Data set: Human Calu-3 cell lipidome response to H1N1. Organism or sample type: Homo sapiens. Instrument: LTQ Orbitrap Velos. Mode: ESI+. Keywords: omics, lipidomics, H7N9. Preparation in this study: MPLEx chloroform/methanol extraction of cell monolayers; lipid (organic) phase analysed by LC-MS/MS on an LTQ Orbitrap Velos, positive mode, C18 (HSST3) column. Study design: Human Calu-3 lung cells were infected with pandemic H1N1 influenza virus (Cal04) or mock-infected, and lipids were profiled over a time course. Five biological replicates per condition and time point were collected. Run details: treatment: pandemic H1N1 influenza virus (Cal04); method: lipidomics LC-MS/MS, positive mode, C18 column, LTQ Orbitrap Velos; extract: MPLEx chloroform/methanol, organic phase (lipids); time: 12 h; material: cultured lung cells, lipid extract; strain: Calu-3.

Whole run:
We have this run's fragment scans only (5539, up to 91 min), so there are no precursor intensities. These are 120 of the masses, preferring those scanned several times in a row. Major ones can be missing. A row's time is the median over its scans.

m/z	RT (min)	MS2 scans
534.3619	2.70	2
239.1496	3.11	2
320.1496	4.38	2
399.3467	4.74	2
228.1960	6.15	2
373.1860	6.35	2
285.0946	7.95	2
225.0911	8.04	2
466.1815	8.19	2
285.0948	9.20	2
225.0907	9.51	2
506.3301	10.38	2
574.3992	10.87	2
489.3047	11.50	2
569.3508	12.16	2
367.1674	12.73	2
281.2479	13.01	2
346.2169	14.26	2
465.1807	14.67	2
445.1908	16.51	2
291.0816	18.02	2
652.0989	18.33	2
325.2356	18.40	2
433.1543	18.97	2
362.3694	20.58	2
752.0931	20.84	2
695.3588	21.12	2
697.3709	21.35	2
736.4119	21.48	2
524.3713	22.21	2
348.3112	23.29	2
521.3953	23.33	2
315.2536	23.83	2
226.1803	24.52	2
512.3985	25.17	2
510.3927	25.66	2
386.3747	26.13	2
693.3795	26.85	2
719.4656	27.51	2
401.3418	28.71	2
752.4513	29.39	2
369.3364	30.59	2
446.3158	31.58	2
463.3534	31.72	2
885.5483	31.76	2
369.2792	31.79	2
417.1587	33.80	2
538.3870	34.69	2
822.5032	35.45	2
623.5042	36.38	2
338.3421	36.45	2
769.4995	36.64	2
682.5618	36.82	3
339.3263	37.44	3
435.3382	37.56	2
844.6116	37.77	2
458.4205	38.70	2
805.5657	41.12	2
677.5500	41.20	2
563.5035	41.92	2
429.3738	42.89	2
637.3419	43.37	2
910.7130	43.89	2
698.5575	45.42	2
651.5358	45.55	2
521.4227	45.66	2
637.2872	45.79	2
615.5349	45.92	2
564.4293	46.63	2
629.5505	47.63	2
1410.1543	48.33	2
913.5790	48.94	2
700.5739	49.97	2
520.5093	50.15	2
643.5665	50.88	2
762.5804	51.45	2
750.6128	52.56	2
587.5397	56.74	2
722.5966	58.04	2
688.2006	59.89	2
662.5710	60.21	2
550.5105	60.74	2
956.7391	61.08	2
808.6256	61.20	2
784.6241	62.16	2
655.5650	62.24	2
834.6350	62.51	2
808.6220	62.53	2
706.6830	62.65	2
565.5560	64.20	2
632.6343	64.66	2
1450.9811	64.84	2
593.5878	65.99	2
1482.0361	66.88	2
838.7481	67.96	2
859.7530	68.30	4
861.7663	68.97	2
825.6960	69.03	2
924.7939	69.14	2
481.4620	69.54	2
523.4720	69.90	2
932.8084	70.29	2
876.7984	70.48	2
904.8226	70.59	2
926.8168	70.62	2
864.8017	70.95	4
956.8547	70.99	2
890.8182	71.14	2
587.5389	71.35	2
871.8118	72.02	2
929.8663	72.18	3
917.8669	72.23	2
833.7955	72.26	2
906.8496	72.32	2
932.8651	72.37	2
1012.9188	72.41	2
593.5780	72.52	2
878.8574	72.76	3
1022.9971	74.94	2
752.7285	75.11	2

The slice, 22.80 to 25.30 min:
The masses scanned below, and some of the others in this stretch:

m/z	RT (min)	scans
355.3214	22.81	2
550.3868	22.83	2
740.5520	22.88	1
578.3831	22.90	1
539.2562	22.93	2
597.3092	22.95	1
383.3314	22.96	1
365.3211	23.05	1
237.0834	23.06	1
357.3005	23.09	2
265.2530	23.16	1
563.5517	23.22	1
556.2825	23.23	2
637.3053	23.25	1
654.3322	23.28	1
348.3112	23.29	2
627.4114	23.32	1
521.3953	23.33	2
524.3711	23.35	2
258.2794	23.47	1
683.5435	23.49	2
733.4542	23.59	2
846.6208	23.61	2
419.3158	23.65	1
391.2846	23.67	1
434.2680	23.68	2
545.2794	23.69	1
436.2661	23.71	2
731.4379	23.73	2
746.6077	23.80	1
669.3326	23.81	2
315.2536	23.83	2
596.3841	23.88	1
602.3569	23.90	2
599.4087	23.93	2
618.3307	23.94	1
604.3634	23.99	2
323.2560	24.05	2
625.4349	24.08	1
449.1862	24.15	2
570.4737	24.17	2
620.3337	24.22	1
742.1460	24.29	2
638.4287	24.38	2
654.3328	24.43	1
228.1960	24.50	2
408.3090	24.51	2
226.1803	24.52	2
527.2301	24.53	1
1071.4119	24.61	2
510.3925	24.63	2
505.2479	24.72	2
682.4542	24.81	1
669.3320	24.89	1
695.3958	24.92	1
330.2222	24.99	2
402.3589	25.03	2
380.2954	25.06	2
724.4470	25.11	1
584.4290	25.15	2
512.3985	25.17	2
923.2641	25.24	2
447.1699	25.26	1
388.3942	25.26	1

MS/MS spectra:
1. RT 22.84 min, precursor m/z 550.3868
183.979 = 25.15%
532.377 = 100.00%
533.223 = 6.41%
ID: Tentative composition C28H57NO7P+. A better scan would help confirm this.
Assigned peaks: 532.377 = C28H55NO6P+ (loss of H2O)

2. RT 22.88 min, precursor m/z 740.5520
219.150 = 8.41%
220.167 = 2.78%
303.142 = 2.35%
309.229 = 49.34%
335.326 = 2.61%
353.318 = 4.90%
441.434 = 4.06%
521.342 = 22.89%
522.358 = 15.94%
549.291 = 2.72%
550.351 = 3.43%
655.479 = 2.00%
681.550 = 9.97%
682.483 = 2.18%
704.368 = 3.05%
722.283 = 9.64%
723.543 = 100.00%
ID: Composition C38H78NO12+; not identified further. A better scan would help confirm this.

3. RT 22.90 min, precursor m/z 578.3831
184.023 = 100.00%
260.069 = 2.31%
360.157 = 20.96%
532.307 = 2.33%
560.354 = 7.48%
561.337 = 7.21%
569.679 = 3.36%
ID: Tentative composition C29H57NO8P+. A better scan would help confirm this.

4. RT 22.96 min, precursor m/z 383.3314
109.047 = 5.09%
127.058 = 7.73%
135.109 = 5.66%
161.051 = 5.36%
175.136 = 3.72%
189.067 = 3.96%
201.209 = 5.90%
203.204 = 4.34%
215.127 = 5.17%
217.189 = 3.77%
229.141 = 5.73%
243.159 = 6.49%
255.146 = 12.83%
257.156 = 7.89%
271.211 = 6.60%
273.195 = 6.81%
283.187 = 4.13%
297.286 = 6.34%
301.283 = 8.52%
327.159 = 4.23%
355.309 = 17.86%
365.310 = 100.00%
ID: Composition C27H43O+; not identified further. A better scan would help confirm this. Some main peaks are unassigned, so the spectrum may be mixed.

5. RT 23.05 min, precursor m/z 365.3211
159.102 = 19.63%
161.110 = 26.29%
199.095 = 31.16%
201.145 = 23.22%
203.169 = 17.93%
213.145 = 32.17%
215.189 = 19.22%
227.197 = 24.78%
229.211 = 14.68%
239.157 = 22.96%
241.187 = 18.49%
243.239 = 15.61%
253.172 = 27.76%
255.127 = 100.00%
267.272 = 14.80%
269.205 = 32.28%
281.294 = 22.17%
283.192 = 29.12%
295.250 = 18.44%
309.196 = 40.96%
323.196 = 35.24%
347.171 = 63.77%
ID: Small ions: 159.102 C8H15O3+.

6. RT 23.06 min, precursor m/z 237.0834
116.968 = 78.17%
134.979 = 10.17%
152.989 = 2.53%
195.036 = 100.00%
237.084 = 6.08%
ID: Reads as inorganic or metal-containing ion.

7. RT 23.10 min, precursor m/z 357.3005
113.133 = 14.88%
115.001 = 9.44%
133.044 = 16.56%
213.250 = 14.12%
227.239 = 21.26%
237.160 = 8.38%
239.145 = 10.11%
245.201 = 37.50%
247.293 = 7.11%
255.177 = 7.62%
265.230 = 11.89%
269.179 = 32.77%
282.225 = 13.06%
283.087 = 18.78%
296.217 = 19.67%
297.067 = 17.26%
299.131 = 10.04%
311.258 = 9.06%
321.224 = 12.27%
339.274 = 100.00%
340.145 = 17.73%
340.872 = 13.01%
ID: Tentative composition C21H41O4+.

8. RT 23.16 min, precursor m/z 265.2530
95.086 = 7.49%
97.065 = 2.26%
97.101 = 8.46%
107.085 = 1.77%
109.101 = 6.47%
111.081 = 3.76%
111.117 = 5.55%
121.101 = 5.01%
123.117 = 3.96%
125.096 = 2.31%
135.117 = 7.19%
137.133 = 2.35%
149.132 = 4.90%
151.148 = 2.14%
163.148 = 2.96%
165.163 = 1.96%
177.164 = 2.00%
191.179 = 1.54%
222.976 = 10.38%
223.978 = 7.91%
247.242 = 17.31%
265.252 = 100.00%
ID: Composition C18H33O+; not identified further.
Assigned peaks: 95.086 = C7H11+ | 97.065 = C6H9O+ | 97.101 = C7H13+ | 107.085 = C8H11+ | 109.101 = C8H13+ | 111.081 = C7H11O+ | 111.117 = C8H15+ | 121.101 = C9H13+ | 123.117 = C9H15+ | 125.096 = C8H13O+ | 135.117 = C10H15+ | 137.133 = C10H17+ | 149.132 = C11H17+ | 151.148 = C11H19+ | 163.148 = C12H19+ | 165.163 = C12H21+ | 177.164 = C13H21+ (loss of C5H12O) | 191.179 = C14H23+ (loss of C4H10O) | 247.242 = C18H31+ (loss of H2O) | 265.252 = C18H33O+ (precursor)

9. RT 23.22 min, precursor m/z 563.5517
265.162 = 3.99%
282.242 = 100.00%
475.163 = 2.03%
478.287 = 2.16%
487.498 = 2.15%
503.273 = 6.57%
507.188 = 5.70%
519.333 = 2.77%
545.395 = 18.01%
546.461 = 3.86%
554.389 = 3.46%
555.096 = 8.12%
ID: Tentative composition C36H71N2O2+.
Assigned peaks: 282.242 = C17H32NO2+

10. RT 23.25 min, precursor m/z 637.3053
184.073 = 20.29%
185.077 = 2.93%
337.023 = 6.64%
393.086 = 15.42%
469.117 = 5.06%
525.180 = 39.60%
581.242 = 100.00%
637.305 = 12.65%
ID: Tentative composition C33H51O8P2+. Another ion of the same compound would help confirm this.
Assigned peaks: 337.023 = C11H15O8P2+ | 393.086 = C15H23O8P2+ | 469.117 = C21H27O8P2+ | 525.180 = C25H35O8P2+ | 581.242 = C29H43O8P2+ (loss of C4H8) | 637.305 = C33H51O8P2+ (precursor)

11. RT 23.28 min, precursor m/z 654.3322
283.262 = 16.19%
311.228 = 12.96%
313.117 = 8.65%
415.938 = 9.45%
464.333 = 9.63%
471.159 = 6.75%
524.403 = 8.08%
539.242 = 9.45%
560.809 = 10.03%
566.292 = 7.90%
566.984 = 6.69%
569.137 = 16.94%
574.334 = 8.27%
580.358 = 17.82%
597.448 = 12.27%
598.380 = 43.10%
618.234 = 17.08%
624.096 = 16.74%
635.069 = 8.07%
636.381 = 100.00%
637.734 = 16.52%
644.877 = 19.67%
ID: Tentative composition C33H54NO8P2+. A better scan would help confirm this.

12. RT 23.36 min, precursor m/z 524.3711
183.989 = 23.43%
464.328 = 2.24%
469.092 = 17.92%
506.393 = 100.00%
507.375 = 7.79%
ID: Composition C26H55NO7P+; not identified further. Some main peaks are unassigned, so the spectrum may be mixed.

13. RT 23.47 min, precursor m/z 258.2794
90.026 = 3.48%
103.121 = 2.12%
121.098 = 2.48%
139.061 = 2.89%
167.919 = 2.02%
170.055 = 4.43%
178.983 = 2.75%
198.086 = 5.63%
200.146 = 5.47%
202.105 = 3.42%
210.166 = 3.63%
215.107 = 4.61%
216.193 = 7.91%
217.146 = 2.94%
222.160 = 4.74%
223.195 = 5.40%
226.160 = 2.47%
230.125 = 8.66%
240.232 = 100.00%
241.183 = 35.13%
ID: Tentative composition C16H36NO+. Some main peaks are unassigned, so the spectrum may be mixed.

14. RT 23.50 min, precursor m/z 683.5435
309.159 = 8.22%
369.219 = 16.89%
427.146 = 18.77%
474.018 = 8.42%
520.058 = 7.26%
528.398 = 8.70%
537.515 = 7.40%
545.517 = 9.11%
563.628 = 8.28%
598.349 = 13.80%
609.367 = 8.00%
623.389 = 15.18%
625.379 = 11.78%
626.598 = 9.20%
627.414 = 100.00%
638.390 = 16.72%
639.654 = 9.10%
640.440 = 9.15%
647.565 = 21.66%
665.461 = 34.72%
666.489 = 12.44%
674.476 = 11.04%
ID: Reads as siloxane background ion. A better scan would help confirm this.

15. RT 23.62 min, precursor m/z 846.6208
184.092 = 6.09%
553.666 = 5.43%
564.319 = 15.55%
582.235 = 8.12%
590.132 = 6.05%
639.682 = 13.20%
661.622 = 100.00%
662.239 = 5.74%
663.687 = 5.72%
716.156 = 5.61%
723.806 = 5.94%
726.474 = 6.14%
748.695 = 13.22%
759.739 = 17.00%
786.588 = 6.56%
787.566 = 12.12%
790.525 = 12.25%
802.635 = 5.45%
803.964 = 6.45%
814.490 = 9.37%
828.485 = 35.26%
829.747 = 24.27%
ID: Tentative composition C46H89NO10P+.

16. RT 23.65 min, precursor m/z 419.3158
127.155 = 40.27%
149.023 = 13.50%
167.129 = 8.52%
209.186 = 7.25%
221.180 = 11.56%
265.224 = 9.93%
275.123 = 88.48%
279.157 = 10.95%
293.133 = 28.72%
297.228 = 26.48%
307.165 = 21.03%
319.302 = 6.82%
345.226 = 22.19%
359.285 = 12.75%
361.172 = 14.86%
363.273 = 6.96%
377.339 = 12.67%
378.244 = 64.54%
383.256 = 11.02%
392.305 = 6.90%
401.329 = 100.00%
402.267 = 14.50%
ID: Tentative composition C26H43O4+. Some main peaks are unassigned, so the spectrum may be mixed.

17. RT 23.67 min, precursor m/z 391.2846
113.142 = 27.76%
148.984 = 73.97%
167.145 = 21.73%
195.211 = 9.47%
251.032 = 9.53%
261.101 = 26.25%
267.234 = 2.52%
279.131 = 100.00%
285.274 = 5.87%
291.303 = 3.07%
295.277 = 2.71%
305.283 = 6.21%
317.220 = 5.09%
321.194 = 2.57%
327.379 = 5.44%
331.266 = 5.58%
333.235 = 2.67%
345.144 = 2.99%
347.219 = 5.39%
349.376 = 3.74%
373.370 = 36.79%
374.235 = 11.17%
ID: Tentative composition C24H39O4+. Some main peaks are unassigned, so the spectrum may be mixed.

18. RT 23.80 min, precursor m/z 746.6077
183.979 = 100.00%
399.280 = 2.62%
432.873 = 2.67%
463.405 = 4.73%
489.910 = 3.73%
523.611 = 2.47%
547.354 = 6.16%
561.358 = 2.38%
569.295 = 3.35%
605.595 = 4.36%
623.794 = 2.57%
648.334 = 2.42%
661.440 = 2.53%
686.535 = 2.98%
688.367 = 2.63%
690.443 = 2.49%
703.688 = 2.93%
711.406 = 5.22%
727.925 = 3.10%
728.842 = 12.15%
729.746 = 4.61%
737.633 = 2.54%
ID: Tentative composition C42H85NO7P+.

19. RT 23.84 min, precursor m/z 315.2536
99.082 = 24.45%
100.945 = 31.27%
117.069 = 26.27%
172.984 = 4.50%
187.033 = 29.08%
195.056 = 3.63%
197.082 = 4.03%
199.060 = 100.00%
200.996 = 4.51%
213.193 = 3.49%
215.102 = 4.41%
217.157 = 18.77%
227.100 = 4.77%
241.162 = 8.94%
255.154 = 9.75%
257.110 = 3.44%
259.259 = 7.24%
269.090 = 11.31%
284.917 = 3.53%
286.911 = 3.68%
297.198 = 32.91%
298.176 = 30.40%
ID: Tentative composition C18H35O4+. Some main peaks are unassigned, so the spectrum may be mixed.

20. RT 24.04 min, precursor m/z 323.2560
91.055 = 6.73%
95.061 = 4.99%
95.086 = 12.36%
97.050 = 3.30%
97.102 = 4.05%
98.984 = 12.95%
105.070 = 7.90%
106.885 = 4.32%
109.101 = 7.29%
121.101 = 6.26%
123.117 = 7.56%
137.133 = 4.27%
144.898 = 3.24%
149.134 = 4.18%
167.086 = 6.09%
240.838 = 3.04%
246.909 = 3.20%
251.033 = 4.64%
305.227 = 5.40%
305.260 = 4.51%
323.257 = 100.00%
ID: Small ions: 123.117 C9H15+, 121.101 C9H13+, 109.101 C8H13+, 105.070 C8H9+, 97.102 C7H13+, 95.086 C7H11+, 95.061 C5H7N2+, 91.055 C7H7+.

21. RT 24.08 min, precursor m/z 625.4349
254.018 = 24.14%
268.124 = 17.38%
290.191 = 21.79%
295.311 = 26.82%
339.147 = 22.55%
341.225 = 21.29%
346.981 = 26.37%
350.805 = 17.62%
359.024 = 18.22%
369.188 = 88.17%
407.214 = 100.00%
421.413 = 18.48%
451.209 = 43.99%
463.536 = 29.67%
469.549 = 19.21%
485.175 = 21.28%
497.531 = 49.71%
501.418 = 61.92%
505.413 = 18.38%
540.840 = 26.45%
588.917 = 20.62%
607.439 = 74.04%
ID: Tentative composition C34H62N2O6P+. A better scan would help confirm this.

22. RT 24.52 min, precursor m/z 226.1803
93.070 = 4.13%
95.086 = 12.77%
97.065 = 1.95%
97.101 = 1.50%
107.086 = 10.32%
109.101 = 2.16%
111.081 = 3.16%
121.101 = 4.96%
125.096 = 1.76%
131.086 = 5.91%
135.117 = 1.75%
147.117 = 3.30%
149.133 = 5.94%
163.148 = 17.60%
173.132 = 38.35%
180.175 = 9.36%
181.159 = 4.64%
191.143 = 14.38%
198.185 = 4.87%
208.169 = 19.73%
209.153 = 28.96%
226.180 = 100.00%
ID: Composition C13H24NO2+; not identified further.
Assigned peaks: 93.070 = C7H9+ | 95.086 = C7H11+ | 97.065 = C6H9O+ | 107.086 = C8H11+ | 109.101 = C8H13+ | 111.081 = C7H11O+ | 121.101 = C9H13+ | 125.096 = C8H13O+ | 131.086 = C10H11+ | 135.117 = C10H15+ (loss of C3H9NO2) | 147.117 = C11H15+ | 149.133 = C11H17+ (loss of C2H7NO2) | 163.148 = C12H19+ (loss of CH5NO2) | 173.132 = C13H17+ (loss of 2 H2O + NH3) | 180.175 = C12H22N+ (loss of CH2O2) | 181.159 = C12H21O+ (loss of CH3NO) | 191.143 = C13H19O+ (loss of H2O + NH3) | 198.185 = C12H24NO+ (loss of CO) | 208.169 = C13H22NO+ (loss of H2O) | 209.153 = C13H21O2+ (loss of NH3) | 226.180 = C13H24NO2+ (precursor)

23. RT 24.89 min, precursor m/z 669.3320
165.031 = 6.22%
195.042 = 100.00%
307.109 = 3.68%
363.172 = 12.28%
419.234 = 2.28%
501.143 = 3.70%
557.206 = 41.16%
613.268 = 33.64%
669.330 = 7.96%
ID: Losses from the precursor: C4H8 to 613.268. Ranked ion formulas (unconfirmed): C41H46N2NaO5+ 0.21.

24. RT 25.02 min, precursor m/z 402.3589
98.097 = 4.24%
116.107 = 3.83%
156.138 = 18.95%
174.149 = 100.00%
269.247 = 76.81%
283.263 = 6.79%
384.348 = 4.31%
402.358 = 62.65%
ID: C23H48NO4+; most likely C23H47NO4 as [M+H]+. No structure assigned.
Assigned peaks: 98.097 = C6H12N+ | 156.138 = C9H18NO+ | 174.149 = C9H20NO2+ | 269.247 = C17H33O2+ | 283.263 = C18H35O2+ | 384.348 = C23H46NO3+ (loss of H2O) | 402.358 = C23H48NO4+ (precursor)

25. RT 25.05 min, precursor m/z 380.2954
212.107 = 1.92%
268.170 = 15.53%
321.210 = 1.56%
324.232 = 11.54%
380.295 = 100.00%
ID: C26H38NO+; most likely C26H37NO as [M+H]+. No structure assigned.
Candidates for C26H37NO [M+H]+, with the chance of each: 0.22 2-phenyl-N-(2,4,6-tritert-butylphenyl)acetamide, CC(C)(C)c1cc(C(C)(C)C)c(NC(=O)Cc2ccccc2)c(C(C)(C)C)c1 | 0.04 Cc1ccc(C(=O)Nc2c(C(C)(C)C)cc(C(C)(C)C)cc2C(C)(C)C)cc1 (in silico) | 0.74 not listed
Assigned peaks: 212.107 = C14H14NO+ | 268.170 = C18H22NO+ | 324.232 = C22H30NO+ (loss of C4H8) | 380.295 = C26H38NO+ (precursor)

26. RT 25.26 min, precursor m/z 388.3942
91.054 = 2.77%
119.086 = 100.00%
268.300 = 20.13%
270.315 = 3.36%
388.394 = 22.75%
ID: Composition C27H50N+; not identified further.
Assigned peaks: 119.086 = C9H11+ | 268.300 = C18H38N+ | 388.394 = C27H50N+ (precursor)

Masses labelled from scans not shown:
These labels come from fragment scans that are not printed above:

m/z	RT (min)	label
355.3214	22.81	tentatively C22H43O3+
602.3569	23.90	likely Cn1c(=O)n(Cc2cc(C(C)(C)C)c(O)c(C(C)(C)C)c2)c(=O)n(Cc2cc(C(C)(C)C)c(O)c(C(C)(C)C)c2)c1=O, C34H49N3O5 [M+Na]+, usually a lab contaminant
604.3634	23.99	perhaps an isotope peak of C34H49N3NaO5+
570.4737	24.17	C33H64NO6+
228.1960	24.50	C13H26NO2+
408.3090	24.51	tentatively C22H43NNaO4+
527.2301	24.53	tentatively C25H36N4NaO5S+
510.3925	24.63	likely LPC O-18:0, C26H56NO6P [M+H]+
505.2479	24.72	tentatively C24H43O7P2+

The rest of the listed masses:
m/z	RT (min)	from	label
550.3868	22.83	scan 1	tentatively C28H57NO7P+
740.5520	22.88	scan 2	probably C38H78NO12+
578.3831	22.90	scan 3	tentatively C29H57NO8P+
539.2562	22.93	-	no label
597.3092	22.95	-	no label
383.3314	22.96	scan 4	probably C27H43O+ (the spectrum may be mixed)
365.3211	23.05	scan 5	no label
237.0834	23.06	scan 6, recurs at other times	probably an inorganic or metal-containing ion (perhaps background, or a peak's tail)
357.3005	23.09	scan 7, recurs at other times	tentatively C21H41O4+ (perhaps background, or a peak's tail)
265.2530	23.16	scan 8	C18H33O+
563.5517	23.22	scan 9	tentatively C36H71N2O2+
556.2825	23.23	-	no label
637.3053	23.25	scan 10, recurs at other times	tentatively C33H51O8P2+ (perhaps background, or a peak's tail)
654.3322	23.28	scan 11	tentatively C33H54NO8P2+
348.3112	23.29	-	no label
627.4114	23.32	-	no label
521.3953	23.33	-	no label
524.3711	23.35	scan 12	probably C26H55NO7P+ (the spectrum may be mixed)
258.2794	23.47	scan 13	tentatively C16H36NO+ (the spectrum may be mixed)
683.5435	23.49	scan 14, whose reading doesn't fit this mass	no label
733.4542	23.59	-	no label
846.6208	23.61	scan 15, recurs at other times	tentatively C46H89NO10P+ (perhaps background, or a peak's tail)
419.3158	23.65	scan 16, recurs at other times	tentatively C26H43O4+ (the spectrum may be mixed) (perhaps background, or a peak's tail)
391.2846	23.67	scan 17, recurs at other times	tentatively C24H39O4+ (the spectrum may be mixed) (perhaps background, or a peak's tail)
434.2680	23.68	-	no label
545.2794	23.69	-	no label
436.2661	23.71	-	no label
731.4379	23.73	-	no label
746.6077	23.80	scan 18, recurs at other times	tentatively C42H85NO7P+ (perhaps background, or a peak's tail)
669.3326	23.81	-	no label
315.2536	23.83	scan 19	tentatively C18H35O4+ (the spectrum may be mixed)
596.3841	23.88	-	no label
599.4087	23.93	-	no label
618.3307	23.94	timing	probably [M+K]+ of the molecule that gives 602.3569 (C34H49N3O5), usually a lab contaminant
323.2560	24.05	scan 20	no label
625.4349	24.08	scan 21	tentatively C34H62N2O6P+
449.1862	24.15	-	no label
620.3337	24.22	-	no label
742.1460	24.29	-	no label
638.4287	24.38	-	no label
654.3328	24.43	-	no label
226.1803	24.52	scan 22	C13H24NO2+
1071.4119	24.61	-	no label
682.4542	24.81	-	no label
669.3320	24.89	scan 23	no label
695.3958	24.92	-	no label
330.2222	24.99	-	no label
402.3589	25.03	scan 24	probably C23H47NO4 [M+H]+
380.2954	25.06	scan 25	probably C26H37NO [M+H]+
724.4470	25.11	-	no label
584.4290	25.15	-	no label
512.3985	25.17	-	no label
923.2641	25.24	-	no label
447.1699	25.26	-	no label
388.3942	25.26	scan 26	C27H50N+

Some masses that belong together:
- At 23.90 min, 2 masses probably come from one molecule, likely Cn1c(=O)n(Cc2cc(C(C)(C)C)c(O)c(C(C)(C)C)c2)c(=O)n(Cc2cc(C(C)(C)C)c(O)c(C(C)(C)C)c2)c1=O (C34H49N3O5), usually a lab contaminant: 602.3569 [M+Na]+ and 618.3307 [M+K]+.